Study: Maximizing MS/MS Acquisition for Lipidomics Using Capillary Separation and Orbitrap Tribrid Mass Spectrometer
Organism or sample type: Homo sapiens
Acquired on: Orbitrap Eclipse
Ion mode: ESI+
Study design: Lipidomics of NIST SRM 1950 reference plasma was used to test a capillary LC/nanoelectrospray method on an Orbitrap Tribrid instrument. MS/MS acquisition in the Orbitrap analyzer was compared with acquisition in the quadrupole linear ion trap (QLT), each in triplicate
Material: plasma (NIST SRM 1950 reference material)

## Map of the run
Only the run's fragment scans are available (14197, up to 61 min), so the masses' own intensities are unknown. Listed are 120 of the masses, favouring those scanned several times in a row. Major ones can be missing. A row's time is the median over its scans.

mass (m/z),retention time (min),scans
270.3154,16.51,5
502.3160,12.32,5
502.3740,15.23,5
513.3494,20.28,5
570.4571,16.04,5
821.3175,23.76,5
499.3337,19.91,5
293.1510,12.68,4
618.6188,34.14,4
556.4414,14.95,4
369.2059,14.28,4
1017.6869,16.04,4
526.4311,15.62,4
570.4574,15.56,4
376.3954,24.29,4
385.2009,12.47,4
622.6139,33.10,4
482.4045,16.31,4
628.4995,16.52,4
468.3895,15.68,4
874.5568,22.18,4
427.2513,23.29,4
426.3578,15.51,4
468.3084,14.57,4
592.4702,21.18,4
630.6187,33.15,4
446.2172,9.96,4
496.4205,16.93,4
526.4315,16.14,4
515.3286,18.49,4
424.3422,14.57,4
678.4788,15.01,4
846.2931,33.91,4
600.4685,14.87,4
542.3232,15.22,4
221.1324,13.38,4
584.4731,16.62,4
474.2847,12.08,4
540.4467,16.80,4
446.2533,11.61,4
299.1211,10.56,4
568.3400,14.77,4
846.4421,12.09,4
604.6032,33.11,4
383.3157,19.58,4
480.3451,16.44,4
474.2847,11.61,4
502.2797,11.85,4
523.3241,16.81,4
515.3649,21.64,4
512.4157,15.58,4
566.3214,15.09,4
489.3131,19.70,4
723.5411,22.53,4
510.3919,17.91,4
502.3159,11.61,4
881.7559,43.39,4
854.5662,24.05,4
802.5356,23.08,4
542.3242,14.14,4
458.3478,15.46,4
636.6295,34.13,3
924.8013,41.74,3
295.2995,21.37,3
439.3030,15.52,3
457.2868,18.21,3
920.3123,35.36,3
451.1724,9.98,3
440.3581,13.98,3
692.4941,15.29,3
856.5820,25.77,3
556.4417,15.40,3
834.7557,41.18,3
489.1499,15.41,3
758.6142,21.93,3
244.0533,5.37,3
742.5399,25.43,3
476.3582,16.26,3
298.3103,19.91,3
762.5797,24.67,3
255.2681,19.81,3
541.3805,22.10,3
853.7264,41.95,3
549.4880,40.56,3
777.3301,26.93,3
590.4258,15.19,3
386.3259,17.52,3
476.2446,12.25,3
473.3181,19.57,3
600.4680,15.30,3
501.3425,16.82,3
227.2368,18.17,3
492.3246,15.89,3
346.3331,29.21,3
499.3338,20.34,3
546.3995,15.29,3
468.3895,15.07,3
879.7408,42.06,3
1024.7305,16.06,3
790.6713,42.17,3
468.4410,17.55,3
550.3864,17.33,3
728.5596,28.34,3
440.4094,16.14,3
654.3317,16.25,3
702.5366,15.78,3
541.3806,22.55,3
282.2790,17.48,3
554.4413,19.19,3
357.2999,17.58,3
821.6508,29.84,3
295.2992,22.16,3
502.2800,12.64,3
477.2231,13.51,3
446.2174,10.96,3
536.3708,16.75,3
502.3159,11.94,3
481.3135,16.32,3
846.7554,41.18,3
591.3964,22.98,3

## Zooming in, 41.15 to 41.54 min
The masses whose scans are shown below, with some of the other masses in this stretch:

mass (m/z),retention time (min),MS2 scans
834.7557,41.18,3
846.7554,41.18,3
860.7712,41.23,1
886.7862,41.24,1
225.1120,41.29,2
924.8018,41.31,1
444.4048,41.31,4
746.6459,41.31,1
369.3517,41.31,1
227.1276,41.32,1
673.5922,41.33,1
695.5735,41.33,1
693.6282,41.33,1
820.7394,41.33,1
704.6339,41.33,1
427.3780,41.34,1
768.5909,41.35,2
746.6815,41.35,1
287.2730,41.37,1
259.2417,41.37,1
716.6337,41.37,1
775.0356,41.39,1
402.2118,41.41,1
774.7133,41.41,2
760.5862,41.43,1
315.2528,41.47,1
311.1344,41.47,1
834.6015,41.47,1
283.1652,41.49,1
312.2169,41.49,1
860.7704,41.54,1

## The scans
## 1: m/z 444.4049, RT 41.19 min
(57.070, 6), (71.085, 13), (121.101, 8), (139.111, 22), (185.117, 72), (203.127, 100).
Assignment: Ion formula C26H54NO4+; adduct and structure open. Likely class: Fatty Acyls.
Peak assignments: 57.070: C4H9+; 71.085: C5H11+; 121.101: C9H13+; 139.111: C9H15O+; 185.117: C10H17O3+; 203.127: C10H19O4+

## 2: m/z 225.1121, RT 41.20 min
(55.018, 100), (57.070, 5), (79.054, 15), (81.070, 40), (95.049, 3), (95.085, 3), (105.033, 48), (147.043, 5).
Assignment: Ion formula C12H17O4+; adduct and structure open.
Peak assignments: 55.018: C3H3O+; 57.070: C4H9+; 79.054: C6H7+; 81.070: C6H9+; 105.033: C7H5O+; 147.043: C9H7O2+

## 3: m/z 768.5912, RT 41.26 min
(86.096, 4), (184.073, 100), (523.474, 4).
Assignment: Lipid: PC O-36:4 (C44H82NO7P, [M+H]+). Sum composition; the individual chains are not resolved.
Peak assignments: 86.096: C5H12N+; 184.073: C5H15NO4P+

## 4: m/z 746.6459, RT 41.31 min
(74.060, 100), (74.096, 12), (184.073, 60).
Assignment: Low-mass fragments fit 74.096 C4H12N+, 74.060 C3H8NO+. Formula: undetermined. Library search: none.

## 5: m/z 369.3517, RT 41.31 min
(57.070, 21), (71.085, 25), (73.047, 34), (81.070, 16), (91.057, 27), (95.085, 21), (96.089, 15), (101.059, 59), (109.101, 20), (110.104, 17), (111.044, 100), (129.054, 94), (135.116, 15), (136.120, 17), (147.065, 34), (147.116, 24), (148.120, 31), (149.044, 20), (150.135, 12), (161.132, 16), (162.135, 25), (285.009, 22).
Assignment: Low-mass fragments fit 161.132 C12H17+, 149.044 C5H9O5+, 147.116 C11H15+, 147.065 C6H11O4+, 135.116 C10H15+, 129.054 C6H9O3+, 111.044 C6H7O2+, 109.101 C8H13+, 101.059 C5H9O2+, 95.085 C7H11+, 81.070 C6H9+, 71.085 C5H11+, 57.070 C4H9+. Formula: undetermined. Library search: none.

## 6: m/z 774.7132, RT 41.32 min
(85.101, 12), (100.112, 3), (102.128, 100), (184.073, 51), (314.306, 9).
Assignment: Low-mass fragments fit 102.128 C6H16N+, 85.101 C6H13+. Formula: undetermined. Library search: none.

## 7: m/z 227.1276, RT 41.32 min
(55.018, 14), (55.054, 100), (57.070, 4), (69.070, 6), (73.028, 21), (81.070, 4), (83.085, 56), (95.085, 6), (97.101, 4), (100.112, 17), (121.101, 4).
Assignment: Likely formula C12H18O4 ([M+H]+, ion C12H19O4+).
Structure candidates for C12H18O4 [M+H]+, most likely first: 1,6-Bis(acryloyloxy)hexane, C=CC(=O)OCCCCCCOC(=O)C=C 48%; (3-methyl-5-prop-2-enoyloxypentyl) prop-2-enoate, C=CC(=O)OCCC(C)CCOC(=O)C=C 7%; 2-prop-2-enoyloxyhexyl prop-2-enoate, C=CC(=O)OCC(CCCC)OC(=O)C=C 4%; 5-prop-2-enoyloxyhexyl prop-2-enoate, C=CC(=O)OCCCCC(C)OC(=O)C=C 4%; none of these 37%
Peak assignments: 55.018: C3H3O+; 55.054: C4H7+; 57.070: C4H9+; 69.070: C5H9+; 73.028: C3H5O2+; 83.085: C6H11+; 95.085: C7H11+

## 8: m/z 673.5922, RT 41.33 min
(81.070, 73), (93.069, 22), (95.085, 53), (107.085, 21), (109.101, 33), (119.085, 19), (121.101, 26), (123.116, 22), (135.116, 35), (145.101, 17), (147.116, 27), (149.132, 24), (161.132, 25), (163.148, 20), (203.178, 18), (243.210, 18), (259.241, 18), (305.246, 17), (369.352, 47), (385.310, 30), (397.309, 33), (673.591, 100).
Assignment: Probably CE 20:4, C47H76O2, as [M+H]+.
Peak assignments: 81.070: C6H9+; 93.069: C7H9+; 95.085: C7H11+; 107.085: C8H11+; 109.101: C8H13+; 119.085: C9H11+; 121.101: C9H13+; 123.116: C9H15+; 135.116: C10H15+; 145.101: C11H13+; 147.116: C11H15+; 149.132: C11H17+; 161.132: C12H17+; 163.148: C12H19+; 203.178: C15H23+; 243.210: C18H27+; 259.241: C19H31+; 305.246: C20H33O2+; 369.352: C27H45+; 385.310: C26H41O2+; 397.309: C27H41O2+; 673.591: precursor

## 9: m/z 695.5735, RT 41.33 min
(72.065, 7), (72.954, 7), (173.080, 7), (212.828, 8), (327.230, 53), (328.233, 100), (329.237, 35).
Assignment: Appears at about the same time as scan 8, and the two masses fit one molecule, C47H76O2, as [M+H]+ there and [M+Na]+ here. The ion is then C47H76NaO2+.

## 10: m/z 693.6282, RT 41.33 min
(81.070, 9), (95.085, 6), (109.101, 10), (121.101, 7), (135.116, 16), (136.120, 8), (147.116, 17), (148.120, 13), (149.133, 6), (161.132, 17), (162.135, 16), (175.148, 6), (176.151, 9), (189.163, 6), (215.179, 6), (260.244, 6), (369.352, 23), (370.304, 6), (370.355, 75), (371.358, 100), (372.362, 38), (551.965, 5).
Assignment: Low-mass fragments fit 161.132 C12H17+, 147.116 C11H15+, 135.116 C10H15+, 121.101 C9H13+, 109.101 C8H13+, 95.085 C7H11+, 81.070 C6H9+. Formula: undetermined. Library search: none.

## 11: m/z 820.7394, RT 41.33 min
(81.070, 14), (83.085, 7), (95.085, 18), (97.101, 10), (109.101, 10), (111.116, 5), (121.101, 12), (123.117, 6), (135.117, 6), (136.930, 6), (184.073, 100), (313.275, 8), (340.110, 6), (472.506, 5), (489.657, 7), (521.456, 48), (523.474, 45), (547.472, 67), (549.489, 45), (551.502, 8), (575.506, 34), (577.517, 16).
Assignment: [M+NH4]+ of TG 48:2, C51H94O6 (rule-based lipid annotation).
Peak assignments: 81.070: C6H9+; 83.085: C6H11+; 95.085: C7H11+; 97.101: C7H13+; 109.101: C8H13+; 111.116: C8H15+; 121.101: C9H13+; 123.117: C9H15+; 135.117: C10H15+; 521.456: C33H61O4+; 547.472: C35H63O4+; 551.502: C35H67O4+; 577.517: C37H69O4+

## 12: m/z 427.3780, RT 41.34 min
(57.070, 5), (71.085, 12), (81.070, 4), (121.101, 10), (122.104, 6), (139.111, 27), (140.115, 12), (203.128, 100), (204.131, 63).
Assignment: Likely formula C26H50O4 ([M+H]+, ion C26H51O4+).
Peak assignments: 57.070: C4H9+; 71.085: C5H11+; 121.101: C9H13+; 139.111: C9H15O+; 203.128: C10H19O4+

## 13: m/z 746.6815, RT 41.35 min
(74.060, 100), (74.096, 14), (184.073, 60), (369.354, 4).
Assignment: Low-mass fragments fit 74.096 C4H12N+, 74.060 C3H8NO+. Formula: undetermined. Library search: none.

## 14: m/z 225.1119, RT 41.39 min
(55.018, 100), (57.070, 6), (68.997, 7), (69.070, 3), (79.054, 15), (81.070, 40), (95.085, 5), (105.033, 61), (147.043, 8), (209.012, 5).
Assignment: Likely formula C12H16O4 ([M+H]+, ion C12H17O4+).
Structure candidates for C12H16O4 [M+H]+, most likely first: (2-prop-2-enoyloxycyclohexyl) prop-2-enoate, C=CC(=O)OC1CCCCC1OC(=O)C=C 10%; (4-prop-2-enoyloxycyclohexyl) prop-2-enoate, C=CC(=O)OC1CCC(OC(=O)C=C)CC1 8%; (3-prop-2-enoyloxycyclohexyl) prop-2-enoate, C=CC(=O)OC1CCCC(OC(=O)C=C)C1 3%; none of these 79%
Peak assignments: 55.018: C3H3O+; 57.070: C4H9+; 68.997: C3HO2+; 79.054: C6H7+; 81.070: C6H9+; 95.085: C7H11+; 105.033: C7H5O+; 147.043: C9H7O2+

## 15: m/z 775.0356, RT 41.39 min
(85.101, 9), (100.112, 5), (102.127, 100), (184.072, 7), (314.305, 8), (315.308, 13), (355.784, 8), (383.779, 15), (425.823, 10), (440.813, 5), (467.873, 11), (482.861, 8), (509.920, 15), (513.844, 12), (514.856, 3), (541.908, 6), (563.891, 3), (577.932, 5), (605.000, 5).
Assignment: Low-mass fragments fit 102.127 C6H16N+, 100.112 C6H14N+, 85.101 C6H13+. Formula: undetermined. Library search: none.

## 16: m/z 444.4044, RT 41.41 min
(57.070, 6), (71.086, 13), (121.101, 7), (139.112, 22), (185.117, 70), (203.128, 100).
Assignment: Ion formula C26H54NO4+; adduct and structure open. Likely class: Fatty Acyls.
Peak assignments: 57.070: C4H9+; 71.086: C5H11+; 121.101: C9H13+; 139.112: C9H15O+; 185.117: C10H17O3+; 203.128: C10H19O4+

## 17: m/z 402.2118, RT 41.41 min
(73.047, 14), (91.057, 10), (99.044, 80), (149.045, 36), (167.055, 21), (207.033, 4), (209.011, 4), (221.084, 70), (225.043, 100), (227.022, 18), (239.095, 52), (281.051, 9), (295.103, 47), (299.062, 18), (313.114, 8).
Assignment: Reads as siloxane background ion.

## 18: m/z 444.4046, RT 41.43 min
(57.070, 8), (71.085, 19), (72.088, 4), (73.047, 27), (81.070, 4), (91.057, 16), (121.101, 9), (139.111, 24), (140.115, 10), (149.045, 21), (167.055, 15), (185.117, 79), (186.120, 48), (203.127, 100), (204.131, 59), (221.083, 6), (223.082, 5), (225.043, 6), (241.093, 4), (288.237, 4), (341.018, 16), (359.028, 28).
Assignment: Likely formula C26H50O4 ([M+NH4]+, ion C26H54NO4+). Much of the strong signal is not assigned to this ion.

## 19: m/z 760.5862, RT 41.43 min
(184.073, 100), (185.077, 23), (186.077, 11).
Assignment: PC 34:1, C42H82NO8P, [M+H]+; phosphatidylcholine by its class-specific fragments.
Peak assignments: 184.073: C5H15NO4P+

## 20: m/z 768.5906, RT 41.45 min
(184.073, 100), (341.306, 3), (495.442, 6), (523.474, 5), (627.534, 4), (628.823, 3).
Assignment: Level 3: PC O-36:4 | C44H82NO7P | [M+H]+.
Peak assignments: 184.073: C5H15NO4P+; 627.534: C41H71O4+

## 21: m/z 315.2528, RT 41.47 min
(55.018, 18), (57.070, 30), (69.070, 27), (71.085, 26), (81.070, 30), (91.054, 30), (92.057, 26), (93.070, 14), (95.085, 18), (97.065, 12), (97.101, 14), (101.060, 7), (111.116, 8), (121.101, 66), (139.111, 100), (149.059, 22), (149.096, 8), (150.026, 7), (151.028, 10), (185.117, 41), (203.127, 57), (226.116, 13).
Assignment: C18H34O4, [M+H]+: Dibutyl sebacate or an isomer (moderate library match). C(CCCCCCC(=O)OCCCC)CC(=O)OCCCC.
Peak assignments: 55.018: C3H3O+; 57.070: C4H9+; 69.070: C5H9+; 81.070: C6H9+; 91.054: C7H7+; 93.070: C7H9+; 95.085: C7H11+; 97.065: C6H9O+; 97.101: C7H13+; 101.060: C5H9O2+; 111.116: C8H15+; 121.101: C9H13+; 139.111: C9H15O+; 149.096: C10H13O+; 185.117: C10H17O3+; 203.127: C10H19O4+

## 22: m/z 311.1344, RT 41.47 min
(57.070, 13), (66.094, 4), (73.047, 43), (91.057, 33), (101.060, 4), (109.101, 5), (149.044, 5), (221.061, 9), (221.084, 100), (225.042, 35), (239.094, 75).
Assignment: Reads as siloxane background ion.

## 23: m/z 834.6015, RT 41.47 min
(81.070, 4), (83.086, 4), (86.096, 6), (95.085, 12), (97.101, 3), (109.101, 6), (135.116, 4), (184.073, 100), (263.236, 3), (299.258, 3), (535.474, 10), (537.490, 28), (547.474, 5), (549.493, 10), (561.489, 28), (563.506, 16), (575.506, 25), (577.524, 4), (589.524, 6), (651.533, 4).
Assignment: Tentatively the lipid PC 40:6 (C48H84NO8P, [M+H]+). A better scan would help confirm this.
Peak assignments: 83.086: C6H11+; 86.096: C5H12N+; 95.085: C7H11+; 109.101: C8H13+; 135.116: C10H15+; 184.073: C5H15NO4P+; 537.490: C37H63NO+•; 561.489: C39H63NO+•; 563.506: C39H65NO+•; 575.506: C40H65NO+•

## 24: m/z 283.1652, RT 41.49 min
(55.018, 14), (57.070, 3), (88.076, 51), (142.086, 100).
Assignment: Tentative composition C14H23N2O4+.
Peak assignments: 55.018: C3H3O+; 88.076: C4H10NO+; 142.086: C7H12NO2+

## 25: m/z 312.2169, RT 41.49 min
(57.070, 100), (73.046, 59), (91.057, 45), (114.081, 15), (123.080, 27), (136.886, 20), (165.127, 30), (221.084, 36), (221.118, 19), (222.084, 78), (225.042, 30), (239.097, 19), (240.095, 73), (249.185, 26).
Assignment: Likely formula C17H26O4 ([M+NH4]+, ion C17H30NO4+). Much of the strong signal is not assigned to this ion.

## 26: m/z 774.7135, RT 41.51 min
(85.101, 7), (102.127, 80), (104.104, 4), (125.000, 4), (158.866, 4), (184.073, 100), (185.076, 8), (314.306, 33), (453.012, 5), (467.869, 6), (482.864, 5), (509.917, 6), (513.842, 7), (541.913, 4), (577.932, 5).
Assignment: Low-mass fragments fit 102.127 C6H16N+, 85.101 C6H13+. Formula: undetermined. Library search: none.

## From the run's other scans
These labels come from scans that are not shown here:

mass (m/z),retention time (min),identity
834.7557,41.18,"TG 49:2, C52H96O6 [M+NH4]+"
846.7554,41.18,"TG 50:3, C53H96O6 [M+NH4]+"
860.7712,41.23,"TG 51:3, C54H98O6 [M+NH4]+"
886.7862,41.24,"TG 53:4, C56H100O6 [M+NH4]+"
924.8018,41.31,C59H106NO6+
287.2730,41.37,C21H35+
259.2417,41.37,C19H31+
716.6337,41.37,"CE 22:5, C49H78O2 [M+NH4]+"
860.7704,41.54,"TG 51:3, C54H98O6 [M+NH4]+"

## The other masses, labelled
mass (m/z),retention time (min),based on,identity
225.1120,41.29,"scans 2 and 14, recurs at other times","probably C12H16O4 [M+H]+ (perhaps background, or a peak's tail)"
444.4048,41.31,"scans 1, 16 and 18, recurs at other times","probably C26H50O4 [M+NH4]+ (the spectrum may be mixed) (perhaps background, or a peak's tail)"
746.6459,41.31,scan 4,no label
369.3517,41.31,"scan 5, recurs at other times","no label (perhaps background, or a peak's tail)"
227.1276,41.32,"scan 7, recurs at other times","probably C12H18O4 [M+H]+ (perhaps background, or a peak's tail)"
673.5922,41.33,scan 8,"likely CE 20:4, C47H76O2 [M+H]+"
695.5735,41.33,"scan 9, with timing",probably [M+Na]+ of the molecule that gives 673.5922 (likely CE 20:4)
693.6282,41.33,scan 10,no label
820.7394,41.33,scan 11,"TG 48:2, C51H94O6 [M+NH4]+"
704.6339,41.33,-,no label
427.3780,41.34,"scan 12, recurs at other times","probably C26H50O4 [M+H]+ (perhaps background, or a peak's tail)"
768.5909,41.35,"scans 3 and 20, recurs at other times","PC O-36:4, C44H82NO7P [M+H]+ (perhaps background, or a peak's tail)"
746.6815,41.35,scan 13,no label
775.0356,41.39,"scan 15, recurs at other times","no label (perhaps background, or a peak's tail)"
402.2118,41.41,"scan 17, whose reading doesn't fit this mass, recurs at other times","no label (perhaps background, or a peak's tail)"
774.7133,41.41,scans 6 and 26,no label
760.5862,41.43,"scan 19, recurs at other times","PC 34:1, C42H82NO8P [M+H]+ (perhaps background, or a peak's tail)"
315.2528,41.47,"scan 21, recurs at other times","tentatively Dibutyl sebacate or an isomer, C18H34O4 [M+H]+, usually a lab contaminant (perhaps background, or a peak's tail)"
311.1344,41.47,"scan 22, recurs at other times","probably a siloxane background ion (perhaps background, or a peak's tail)"
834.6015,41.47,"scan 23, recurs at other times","tentatively PC 40:6, C48H84NO8P [M+H]+ (perhaps background, or a peak's tail)"
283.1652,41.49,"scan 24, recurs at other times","tentatively C14H23N2O4+ (perhaps background, or a peak's tail)"
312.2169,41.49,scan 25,probably C17H26O4 [M+NH4]+ (the spectrum may be mixed)

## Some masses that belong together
- At 41.33 min, 2 masses probably come from one molecule, likely CE 20:4 (C47H76O2): 673.5922 [M+H]+ and 695.5735 [M+Na]+.